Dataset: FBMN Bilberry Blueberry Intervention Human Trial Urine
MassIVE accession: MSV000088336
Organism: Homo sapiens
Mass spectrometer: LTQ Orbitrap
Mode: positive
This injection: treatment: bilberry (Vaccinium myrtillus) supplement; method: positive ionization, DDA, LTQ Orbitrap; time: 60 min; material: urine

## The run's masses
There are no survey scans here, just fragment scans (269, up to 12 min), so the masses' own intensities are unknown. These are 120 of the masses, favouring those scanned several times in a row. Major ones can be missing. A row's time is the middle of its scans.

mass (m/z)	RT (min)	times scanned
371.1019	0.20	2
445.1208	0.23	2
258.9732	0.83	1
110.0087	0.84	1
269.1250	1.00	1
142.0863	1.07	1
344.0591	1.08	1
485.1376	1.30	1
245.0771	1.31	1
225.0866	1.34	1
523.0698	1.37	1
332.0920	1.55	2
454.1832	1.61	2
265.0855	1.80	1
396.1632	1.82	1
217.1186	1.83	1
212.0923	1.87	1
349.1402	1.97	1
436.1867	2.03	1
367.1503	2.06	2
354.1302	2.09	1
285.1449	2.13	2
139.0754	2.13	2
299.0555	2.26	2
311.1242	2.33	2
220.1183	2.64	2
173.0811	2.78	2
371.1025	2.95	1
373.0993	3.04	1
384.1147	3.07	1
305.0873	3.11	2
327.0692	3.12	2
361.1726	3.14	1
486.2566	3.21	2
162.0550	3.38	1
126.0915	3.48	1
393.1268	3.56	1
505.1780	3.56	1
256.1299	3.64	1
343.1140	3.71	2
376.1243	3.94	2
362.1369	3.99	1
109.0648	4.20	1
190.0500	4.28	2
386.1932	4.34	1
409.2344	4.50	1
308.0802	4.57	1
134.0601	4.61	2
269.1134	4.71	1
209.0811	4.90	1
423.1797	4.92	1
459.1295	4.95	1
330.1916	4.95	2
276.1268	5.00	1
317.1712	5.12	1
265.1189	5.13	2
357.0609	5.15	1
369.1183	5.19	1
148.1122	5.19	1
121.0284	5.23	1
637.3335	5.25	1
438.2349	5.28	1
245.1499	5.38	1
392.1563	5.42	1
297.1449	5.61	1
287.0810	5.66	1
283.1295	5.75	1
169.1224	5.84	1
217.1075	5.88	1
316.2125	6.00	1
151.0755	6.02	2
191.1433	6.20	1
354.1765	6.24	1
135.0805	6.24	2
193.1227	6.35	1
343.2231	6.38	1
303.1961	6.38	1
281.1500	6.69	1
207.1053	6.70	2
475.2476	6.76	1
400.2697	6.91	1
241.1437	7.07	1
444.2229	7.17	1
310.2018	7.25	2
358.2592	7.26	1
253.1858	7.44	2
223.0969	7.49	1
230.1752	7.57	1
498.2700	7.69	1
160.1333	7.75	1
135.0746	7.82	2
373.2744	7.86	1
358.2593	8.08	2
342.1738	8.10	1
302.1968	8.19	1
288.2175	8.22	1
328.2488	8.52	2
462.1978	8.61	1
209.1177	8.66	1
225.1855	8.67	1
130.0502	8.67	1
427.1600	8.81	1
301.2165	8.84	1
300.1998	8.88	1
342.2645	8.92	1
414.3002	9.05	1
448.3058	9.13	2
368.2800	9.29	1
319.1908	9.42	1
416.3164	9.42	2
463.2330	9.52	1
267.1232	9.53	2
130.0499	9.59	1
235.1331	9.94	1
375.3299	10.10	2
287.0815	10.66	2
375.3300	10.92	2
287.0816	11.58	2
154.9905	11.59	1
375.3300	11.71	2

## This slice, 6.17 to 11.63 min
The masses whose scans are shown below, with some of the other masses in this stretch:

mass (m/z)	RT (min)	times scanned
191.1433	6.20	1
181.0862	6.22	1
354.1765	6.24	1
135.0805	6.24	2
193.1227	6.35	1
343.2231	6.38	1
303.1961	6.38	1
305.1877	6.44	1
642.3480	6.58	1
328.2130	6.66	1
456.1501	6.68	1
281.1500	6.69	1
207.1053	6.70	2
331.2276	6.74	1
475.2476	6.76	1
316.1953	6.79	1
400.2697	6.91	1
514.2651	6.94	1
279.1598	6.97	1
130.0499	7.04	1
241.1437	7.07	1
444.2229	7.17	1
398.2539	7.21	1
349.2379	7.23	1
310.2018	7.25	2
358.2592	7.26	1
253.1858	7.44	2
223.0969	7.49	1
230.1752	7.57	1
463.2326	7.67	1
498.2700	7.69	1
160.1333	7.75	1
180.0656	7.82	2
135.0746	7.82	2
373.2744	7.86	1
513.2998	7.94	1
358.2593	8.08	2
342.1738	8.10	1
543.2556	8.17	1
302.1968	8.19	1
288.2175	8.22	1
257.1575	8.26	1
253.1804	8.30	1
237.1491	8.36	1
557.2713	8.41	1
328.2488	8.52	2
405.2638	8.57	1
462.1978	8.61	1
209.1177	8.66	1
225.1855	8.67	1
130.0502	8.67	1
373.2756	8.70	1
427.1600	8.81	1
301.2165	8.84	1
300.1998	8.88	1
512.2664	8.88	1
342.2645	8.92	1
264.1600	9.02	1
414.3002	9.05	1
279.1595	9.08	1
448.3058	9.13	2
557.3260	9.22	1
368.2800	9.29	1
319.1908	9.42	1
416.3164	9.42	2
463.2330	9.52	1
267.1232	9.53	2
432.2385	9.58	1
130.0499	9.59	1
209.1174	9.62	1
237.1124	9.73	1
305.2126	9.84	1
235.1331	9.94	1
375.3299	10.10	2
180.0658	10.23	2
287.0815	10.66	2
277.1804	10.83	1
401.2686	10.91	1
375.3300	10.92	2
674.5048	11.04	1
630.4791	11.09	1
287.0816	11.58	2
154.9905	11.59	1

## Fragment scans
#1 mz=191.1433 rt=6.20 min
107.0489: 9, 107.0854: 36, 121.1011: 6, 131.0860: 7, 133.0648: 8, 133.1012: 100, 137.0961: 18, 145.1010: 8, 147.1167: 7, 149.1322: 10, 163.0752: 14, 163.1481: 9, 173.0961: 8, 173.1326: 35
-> Fragment formulas: 133.1012 C10H13+, 107.0854 C8H11+. Composition C13H19O+; not identified further. Confidence 1.00.
Ranked candidates: CC1=CC(=O)CC(C)(C)C1C=CC(C)O as [M+H-H2O]+, p=8%; 4-(2,6,6-Trimethylcyclohexa-1,3-dienyl)but-3-en-2-one, CC(=O)C=CC1=C(C)C=CCC1(C)C as [M+H]+, p=5%; CC(=O)C=CC1C(C)=CCC(O)C1(C)C as [M+H-H2O]+, p=4%; Megastigmatrienone, C=CC=CC1C(C)=CC(=O)CC1(C)C as [M+H]+, p=3%; other, p=80%

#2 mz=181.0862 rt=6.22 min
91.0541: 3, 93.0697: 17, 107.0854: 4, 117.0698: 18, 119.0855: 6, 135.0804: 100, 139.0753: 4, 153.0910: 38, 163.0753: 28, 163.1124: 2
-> Peaks explained: 163.0753 C10H11O2+, 153.0910 C9H13O2+, 135.0804 C9H11O+. C10H13O3+; most likely C10H12O3 as [M+H]+. No structure assigned. Confidence 0.89.

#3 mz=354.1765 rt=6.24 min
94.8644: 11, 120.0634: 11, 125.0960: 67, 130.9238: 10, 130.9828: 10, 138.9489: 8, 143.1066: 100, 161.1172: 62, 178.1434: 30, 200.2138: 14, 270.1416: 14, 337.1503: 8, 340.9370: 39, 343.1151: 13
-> Mass differences fit C6H8O6 to 178.1434. Formula candidates: C14H28NO9+, score 0.12.

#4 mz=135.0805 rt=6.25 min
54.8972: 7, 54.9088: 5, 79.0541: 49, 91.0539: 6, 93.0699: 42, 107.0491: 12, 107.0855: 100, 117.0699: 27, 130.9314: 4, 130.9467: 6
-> Assigned ions: 117.0699 C9H9+, 107.0855 C8H11+, 93.0699 C7H9+, 79.0541 C6H7+. Composition C9H11O+; not identified further. Confidence 1.00.

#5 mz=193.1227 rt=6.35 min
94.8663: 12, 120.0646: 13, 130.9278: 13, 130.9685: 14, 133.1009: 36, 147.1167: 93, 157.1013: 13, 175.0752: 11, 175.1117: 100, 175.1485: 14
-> Fragment formulas: 175.1117 C12H15O+, 147.1167 C11H15+, 133.1009 C10H13+. Composition C12H17O2+; not identified further. Confidence 1.00.

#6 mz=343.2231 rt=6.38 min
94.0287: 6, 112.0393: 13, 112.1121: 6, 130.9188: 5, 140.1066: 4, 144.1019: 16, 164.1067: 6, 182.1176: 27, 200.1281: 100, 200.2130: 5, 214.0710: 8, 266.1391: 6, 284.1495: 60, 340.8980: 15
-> Mass differences fit C3H9N to 284.1495. Assigned ions: 284.1495 C14H22NO5+, 200.1281 C10H18NO3+. C17H31N2O5+; most likely C17H30N2O5 as [M+H]+. No structure assigned. Confidence 0.72. Likely class: Fatty Acyls.

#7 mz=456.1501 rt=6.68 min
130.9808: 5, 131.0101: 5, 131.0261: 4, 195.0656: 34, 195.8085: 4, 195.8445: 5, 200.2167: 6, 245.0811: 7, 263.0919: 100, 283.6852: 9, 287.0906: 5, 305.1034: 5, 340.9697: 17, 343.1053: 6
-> Fragment formulas: 287.0906 C16H15O5+, 245.0811 C14H13O4+, 195.0656 C10H11O4+. Tentative composition C20H26NO11+.

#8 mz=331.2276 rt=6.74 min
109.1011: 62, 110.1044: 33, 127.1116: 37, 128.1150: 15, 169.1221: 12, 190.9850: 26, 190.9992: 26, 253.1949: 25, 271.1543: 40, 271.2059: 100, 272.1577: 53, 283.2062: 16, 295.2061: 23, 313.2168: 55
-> Mass differences fit H2O to 313.2168, 2 H2O to 295.2061, C2H4O2 to 271.2059. Assigned ions: 271.2059 C19H27O+, 253.1949 C19H25+, 169.1221 C10H17O2+, 127.1116 C8H15O+, 109.1011 C8H13+. Tentative composition C21H31O3+.

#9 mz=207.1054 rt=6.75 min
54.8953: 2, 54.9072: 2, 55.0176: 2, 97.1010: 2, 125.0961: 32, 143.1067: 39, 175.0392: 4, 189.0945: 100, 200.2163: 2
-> Mass differences fit H2O to 189.0945. Fragment formulas: 189.0945 C9H17O2S+, 143.1067 C8H15O2+. C9H19O3S+; most likely C9H18O3S as [M+H]+. No structure assigned. Confidence 0.70.

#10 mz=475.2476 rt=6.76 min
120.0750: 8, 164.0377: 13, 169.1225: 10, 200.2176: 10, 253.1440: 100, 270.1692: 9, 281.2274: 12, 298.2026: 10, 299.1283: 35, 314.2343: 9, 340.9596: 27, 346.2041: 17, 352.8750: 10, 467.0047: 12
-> Mass differences fit C5H7NO3 to 346.2041.

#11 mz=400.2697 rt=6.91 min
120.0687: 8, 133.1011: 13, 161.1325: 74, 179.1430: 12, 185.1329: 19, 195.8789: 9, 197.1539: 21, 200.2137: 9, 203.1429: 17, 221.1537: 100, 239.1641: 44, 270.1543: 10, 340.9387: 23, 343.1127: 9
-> Peaks explained: 239.1641 C14H23O3+, 221.1537 C14H21O2+, 203.1429 C14H19O+, 197.1539 C12H21O2+, 185.1329 C14H17+, 161.1325 C12H17+. Composition C21H38NO6+; not identified further. Confidence 1.00. Likely class: Fatty Acyls.

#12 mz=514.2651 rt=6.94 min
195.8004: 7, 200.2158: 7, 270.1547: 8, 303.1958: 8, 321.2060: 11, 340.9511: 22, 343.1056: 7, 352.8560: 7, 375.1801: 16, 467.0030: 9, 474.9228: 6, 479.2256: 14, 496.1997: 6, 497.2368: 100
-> Mass differences fit NH3 to 497.2368. Formula candidates: C22H42N3NaO7P+, score 0.88. Top candidate: [M+Na]+ of C22H42N3O7P.

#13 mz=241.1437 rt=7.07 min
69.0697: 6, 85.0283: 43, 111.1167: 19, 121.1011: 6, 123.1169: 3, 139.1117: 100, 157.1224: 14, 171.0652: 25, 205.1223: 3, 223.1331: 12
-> Assigned product ions: 171.0652 C8H11O4+, 139.1117 C9H15O+, 111.1167 C8H15+, 85.0283 C4H5O2+. Composition C13H21O4+; not identified further. Confidence 0.98.

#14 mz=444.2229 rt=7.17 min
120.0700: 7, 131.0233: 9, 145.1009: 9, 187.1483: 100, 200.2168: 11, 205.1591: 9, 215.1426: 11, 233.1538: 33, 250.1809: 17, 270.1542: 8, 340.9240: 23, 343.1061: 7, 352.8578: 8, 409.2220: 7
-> C21H34NO9+; most likely C21H30O9 as [M+NH4]+. No structure assigned. Confidence 0.81.

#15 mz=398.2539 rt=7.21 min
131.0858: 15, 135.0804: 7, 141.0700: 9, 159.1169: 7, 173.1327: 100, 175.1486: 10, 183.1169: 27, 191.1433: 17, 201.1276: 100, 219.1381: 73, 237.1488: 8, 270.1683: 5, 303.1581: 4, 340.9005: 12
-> Fragments: 219.1381 C14H19O2+, 201.1276 C14H17O+, 183.1169 C14H15+, 173.1327 C13H17+. Composition C21H36NO6+; not identified further. Confidence 0.98. Likely class: Fatty Acyls.

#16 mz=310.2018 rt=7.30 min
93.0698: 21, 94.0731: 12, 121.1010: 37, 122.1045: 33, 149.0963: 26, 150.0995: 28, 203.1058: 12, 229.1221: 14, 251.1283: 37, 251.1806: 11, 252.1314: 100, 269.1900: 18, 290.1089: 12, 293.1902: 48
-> Mass differences fit C3H9N to 251.1283. Tentative composition C17H28NO4+. A better scan would help confirm this. Some main peaks are unassigned, so the spectrum may be mixed.

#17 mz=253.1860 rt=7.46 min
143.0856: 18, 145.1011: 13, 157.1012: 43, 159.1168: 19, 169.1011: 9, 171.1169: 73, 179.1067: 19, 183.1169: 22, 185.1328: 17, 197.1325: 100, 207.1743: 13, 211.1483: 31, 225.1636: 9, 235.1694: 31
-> Unassigned.

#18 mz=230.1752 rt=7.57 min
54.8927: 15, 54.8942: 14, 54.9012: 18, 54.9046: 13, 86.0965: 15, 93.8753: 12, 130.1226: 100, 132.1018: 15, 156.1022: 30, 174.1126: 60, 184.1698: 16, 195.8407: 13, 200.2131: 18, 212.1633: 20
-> Mass differences fit H2O to 212.1633, CH2O2 to 184.1698, C4H8 to 174.1126. Tentatively Icaridin, CCC(C)OC(=O)N1CCCCC1CCO or a related isomer (C12H23NO3, [M+H]+). Confidence 0.60.
Ranked candidates for C12H23NO3 [M+H]+: Icaridin, CCC(C)OC(=O)N1CCCCC1CCO, p=39%; other, p=61%

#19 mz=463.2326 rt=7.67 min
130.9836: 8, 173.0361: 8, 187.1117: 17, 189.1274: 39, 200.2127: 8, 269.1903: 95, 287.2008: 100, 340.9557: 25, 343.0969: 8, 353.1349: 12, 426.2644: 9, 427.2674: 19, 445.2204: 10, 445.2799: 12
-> Fragment formulas: 287.2008 C19H27O2+, 269.1903 C19H25O+, 189.1274 C13H17O+, 187.1117 C13H15O+. Composition C25H35O8+; not identified further. Confidence 0.96.

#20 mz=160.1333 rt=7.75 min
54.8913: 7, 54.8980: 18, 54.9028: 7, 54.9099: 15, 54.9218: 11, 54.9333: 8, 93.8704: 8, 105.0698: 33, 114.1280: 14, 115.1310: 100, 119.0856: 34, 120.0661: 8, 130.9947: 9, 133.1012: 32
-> Mass differences fit CH2O2 to 114.1280. Tentative composition C8H18NO2+. Some main peaks are unassigned, so the spectrum may be mixed.

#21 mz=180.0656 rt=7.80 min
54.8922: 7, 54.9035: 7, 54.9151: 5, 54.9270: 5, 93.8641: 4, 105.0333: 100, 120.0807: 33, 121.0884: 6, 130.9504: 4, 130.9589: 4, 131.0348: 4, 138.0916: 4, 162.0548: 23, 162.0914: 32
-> Mass differences fit H2O to 162.0548, C2H5NO2 to 105.0333. Assigned product ions: 162.0548 C9H8NO2+, 105.0333 C7H5O+. Tentatively Hippuric acid, O=C(O)CNC(=O)c1ccccc1 or a related isomer (C9H9NO3, [M+H]+). Confidence 0.62. Likely class: Benzene and substituted derivatives.
Ranked candidates for C9H9NO3 [M+H]+: Hippuric acid, O=C(O)CNC(=O)c1ccccc1, p=38%; other, p=62%

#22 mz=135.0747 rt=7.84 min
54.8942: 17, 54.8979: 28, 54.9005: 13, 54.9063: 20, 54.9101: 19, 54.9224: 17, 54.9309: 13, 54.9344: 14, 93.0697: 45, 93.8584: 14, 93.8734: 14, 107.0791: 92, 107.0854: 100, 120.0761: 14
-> Mass differences fit CO to 107.0791.

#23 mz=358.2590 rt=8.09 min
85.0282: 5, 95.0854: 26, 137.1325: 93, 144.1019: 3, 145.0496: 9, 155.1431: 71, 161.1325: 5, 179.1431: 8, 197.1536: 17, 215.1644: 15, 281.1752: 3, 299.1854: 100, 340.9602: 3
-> Fragment formulas: 299.1854 C16H27O5+, 155.1431 C10H19O+, 137.1325 C10H17+. Composition C19H36NO5+; not identified further. Confidence 0.99.

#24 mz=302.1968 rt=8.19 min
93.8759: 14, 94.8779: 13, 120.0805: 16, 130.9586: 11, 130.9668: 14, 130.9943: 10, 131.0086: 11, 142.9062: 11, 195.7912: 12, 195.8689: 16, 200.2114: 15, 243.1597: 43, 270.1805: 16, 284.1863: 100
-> Mass differences fit H2O to 284.1863.

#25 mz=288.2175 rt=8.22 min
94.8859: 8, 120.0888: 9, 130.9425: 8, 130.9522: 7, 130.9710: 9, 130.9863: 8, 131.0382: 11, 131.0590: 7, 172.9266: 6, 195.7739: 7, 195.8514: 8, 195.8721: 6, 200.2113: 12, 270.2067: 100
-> Mass differences fit H2O to 270.2067. Formula candidates: C15H30NO4+, score 0.23.

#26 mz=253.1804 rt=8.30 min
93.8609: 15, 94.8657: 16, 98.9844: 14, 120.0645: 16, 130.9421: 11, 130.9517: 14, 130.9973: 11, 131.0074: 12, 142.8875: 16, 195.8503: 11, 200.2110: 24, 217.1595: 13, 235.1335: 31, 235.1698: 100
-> Mass differences fit H2O to 235.1698, 2 H2O to 217.1595.

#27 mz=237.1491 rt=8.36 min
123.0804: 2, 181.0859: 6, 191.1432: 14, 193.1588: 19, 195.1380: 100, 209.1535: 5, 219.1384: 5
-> Assigned ions: 195.1380 C12H19O2+, 193.1588 C13H21O+, 191.1432 C13H19O+. Composition C14H21O3+; not identified further. Confidence 0.99.

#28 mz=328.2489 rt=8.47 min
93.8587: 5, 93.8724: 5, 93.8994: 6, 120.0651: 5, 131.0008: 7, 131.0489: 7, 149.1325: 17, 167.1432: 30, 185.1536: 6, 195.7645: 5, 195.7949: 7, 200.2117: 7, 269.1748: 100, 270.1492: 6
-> Mass differences fit C3H9N to 269.1748. Composition C18H34NO4+; not identified further. A better scan would help confirm this. Confidence 0.95.

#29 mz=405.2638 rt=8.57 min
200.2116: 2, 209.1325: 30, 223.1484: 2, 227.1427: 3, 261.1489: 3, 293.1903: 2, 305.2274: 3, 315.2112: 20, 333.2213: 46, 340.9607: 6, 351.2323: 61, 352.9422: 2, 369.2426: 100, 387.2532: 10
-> Assigned product ions: 387.2532 C24H35O4+, 369.2426 C24H33O3+, 351.2323 C24H31O2+, 333.2213 C24H29O+, 209.1325 C16H17+. C24H37O5+; most likely C24H36O5 as [M+H]+. No structure assigned. Confidence 0.87. Likely class: Steroids and steroid derivatives.
Ranked candidates for C24H36O5 [M+H]+: 12alpha-hydroxy-3,7-diketocholanic acid, CC(CCC(=O)O)C1CCC2C3C(=O)CC4CC(=O)CCC4(C)C3CC(O)C12C, p=12%; 3alpha,12alpha-Dihydroxy-6-oxo-5beta-chol-7-en-24-oic Acid, CC(CCC(=O)O)C1CCC2C3=CC(=O)C4CC(O)CCC4(C)C3CC(O)C21C, p=6%; other, p=82%

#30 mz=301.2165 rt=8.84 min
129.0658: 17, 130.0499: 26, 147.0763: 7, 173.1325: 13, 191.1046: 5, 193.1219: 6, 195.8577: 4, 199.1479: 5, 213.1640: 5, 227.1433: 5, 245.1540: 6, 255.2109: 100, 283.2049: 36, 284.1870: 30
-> Mass differences fit H2O to 283.2049, CH2O2 to 255.2109. Assigned ions: 283.2049 C20H27O+, 255.2109 C19H27+, 193.1219 C12H17O2+, 173.1325 C13H17+. Tentative composition C20H29O2+. Confidence 0.83.

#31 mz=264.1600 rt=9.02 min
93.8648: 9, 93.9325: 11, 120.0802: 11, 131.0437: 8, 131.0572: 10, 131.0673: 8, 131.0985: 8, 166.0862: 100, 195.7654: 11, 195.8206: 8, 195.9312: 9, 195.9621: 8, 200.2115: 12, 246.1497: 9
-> Formula candidates: C15H22NO3+, score 0.30.

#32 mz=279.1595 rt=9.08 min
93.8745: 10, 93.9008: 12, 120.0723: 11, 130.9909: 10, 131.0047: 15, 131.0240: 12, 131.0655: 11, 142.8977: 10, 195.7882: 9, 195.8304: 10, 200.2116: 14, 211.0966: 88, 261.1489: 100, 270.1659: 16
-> Mass differences fit H2O to 261.1489, C5H8 to 211.0966. Formula candidates: C16H23O4+, score 0.42.

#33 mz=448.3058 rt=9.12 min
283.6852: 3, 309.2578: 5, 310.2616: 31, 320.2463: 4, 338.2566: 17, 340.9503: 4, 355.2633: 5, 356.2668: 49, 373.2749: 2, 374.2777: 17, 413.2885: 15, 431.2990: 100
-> Tentative composition C26H42NO5+. A better scan would help confirm this.

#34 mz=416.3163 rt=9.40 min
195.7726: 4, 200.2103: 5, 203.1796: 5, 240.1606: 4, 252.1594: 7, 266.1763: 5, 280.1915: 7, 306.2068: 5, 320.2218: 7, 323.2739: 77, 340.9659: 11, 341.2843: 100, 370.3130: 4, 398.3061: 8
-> Assigned product ions: 341.2843 C24H37O+, 320.2218 C19H30NO3+, 252.1594 C14H22NO3+. Glycolithocholic acid, CC(CCC(=O)NCC(=O)O)C1CCC2C3CCC4CC(O)CCC4(C)C3CCC12C or a close isomer (C26H43NO4, [M+H-H2O]+). Confidence 0.97. Likely class: Steroids and steroid derivatives.
Ranked candidates for C26H43NO4 [M+H-H2O]+: Glycolithocholic acid, CC(CCC(=O)NCC(=O)O)C1CCC2C3CCC4CC(O)CCC4(C)C3CCC12C, p=32%; other, p=68%

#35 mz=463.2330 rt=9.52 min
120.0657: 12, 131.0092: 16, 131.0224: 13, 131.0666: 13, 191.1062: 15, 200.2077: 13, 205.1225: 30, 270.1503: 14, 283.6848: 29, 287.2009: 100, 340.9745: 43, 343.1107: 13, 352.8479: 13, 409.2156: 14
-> Mass differences fit C6H8O6 to 287.2009. Fragments: 287.2009 C19H27O2+, 205.1225 C13H17O2+, 191.1062 C12H15O2+. Tentative composition C25H35O8+. Some main peaks are unassigned, so the spectrum may be mixed.

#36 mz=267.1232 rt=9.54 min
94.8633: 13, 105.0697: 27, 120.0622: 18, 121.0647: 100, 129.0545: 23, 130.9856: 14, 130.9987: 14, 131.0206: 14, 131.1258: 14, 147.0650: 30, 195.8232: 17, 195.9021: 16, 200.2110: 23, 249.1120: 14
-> Mass differences fit H2O to 249.1120, C6H10O4 to 121.0647, C6H10O5 to 105.0697. Composition C14H19O5+; not identified further. A better scan would help confirm this. Some main peaks are unassigned, so the spectrum may be mixed.

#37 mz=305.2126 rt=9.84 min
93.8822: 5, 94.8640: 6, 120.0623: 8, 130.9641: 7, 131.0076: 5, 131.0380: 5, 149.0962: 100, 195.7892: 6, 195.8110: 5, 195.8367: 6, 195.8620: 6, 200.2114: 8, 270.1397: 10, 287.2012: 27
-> Mass differences fit H2O to 287.2012.

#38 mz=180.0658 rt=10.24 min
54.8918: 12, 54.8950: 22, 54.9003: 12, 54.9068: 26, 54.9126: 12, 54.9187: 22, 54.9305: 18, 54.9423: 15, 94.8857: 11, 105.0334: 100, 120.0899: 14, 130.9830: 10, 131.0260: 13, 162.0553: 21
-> Mass differences fit H2O to 162.0553, C2H5NO2 to 105.0334. Fragments: 162.0553 C9H8NO2+, 105.0334 C7H5O+. Likely Hippuric acid, O=C(O)CNC(=O)c1ccccc1 or a close isomer (C9H9NO3, [M+H]+). Some main peaks are unassigned, so the spectrum may be mixed.

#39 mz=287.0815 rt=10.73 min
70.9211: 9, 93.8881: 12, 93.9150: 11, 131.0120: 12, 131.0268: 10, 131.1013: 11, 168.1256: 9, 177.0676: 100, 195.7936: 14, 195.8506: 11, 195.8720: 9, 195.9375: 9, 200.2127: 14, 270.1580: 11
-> C9H21O6P2+; most likely C9H20O6P2 as [M+H]+. No structure assigned. A better scan would help confirm this. Confidence 0.70.
Ranked candidates for C9H20O6P2 [M+H]+: CCC1(COP(C)(=O)OC)COP(C)(=O)OC1, p=27%; other, p=73%

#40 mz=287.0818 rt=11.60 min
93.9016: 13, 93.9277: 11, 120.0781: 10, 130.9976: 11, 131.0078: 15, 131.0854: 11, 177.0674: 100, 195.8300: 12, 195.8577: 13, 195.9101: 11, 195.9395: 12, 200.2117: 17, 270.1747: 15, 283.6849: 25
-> Tentative composition C9H21O6P2+. A better scan would help confirm this. Some main peaks are unassigned, so the spectrum may be mixed.

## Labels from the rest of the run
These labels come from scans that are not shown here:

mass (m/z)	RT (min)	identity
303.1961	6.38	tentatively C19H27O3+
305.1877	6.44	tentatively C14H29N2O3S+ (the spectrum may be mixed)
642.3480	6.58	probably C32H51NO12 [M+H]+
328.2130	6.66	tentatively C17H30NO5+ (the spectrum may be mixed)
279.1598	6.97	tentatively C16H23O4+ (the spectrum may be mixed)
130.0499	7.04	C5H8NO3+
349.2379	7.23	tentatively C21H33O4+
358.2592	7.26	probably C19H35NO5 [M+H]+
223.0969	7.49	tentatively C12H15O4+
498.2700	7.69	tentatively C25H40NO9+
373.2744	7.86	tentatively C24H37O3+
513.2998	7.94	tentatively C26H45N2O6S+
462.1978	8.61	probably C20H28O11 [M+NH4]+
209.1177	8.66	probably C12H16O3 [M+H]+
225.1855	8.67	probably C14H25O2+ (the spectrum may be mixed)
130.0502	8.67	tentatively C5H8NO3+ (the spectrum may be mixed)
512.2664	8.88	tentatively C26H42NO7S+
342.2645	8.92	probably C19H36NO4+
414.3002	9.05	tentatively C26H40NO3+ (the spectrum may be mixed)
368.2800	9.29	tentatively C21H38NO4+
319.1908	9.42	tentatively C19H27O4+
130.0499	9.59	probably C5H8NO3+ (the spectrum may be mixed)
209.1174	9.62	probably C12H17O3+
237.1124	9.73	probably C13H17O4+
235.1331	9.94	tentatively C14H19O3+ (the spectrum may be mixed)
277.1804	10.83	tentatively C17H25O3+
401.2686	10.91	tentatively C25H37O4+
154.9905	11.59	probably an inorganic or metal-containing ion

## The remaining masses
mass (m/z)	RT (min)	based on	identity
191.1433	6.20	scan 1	C13H19O+
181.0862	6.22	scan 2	probably C10H12O3 [M+H]+
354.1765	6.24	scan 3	unknown
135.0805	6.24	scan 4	C9H11O+
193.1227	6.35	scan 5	C12H17O2+
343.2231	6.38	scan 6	probably C17H30N2O5 [M+H]+
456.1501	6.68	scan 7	tentatively C20H26NO11+
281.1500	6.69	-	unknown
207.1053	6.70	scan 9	probably C9H18O3S [M+H]+
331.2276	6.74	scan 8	tentatively C21H31O3+
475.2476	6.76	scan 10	unknown
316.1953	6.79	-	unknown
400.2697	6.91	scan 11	C21H38NO6+
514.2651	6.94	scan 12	unknown
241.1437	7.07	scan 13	C13H21O4+
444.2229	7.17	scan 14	probably C21H30O9 [M+NH4]+
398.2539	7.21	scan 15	C21H36NO6+
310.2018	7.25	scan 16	tentatively C17H28NO4+ (the spectrum may be mixed)
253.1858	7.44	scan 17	unknown
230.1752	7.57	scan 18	tentatively Icaridin or an isomer, C12H23NO3 [M+H]+
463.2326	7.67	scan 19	C25H35O8+
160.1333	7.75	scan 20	tentatively C8H18NO2+ (the spectrum may be mixed)
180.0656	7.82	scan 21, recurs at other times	tentatively Hippuric acid or an isomer, C9H9NO3 [M+H]+ (perhaps background, or a peak's tail)
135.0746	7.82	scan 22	unknown
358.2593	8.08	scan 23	C19H36NO5+
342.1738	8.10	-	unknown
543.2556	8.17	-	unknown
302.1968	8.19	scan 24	unknown
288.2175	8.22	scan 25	unknown
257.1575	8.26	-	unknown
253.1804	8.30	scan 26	unknown
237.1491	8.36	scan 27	C14H21O3+
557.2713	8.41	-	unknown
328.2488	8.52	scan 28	probably C18H34NO4+
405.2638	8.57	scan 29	probably C24H36O5 [M+H]+
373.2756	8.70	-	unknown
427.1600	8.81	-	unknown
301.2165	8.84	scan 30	tentatively C20H29O2+
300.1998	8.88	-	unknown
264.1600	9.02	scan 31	unknown
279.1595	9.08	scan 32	unknown
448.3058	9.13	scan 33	tentatively C26H42NO5+
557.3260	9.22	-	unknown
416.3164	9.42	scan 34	Glycolithocholic acid or an isomer, C26H43NO4 [M+H-H2O]+
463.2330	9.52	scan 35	tentatively C25H35O8+ (the spectrum may be mixed)
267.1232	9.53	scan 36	probably C14H19O5+ (the spectrum may be mixed)
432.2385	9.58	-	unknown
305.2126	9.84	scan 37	unknown
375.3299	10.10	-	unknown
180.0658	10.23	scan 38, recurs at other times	likely Hippuric acid or an isomer, C9H9NO3 [M+H]+ (the spectrum may be mixed) (perhaps background, or a peak's tail)
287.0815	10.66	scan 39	probably C9H20O6P2 [M+H]+
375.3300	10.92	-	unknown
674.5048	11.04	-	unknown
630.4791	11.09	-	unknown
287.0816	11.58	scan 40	tentatively C9H21O6P2+ (the spectrum may be mixed)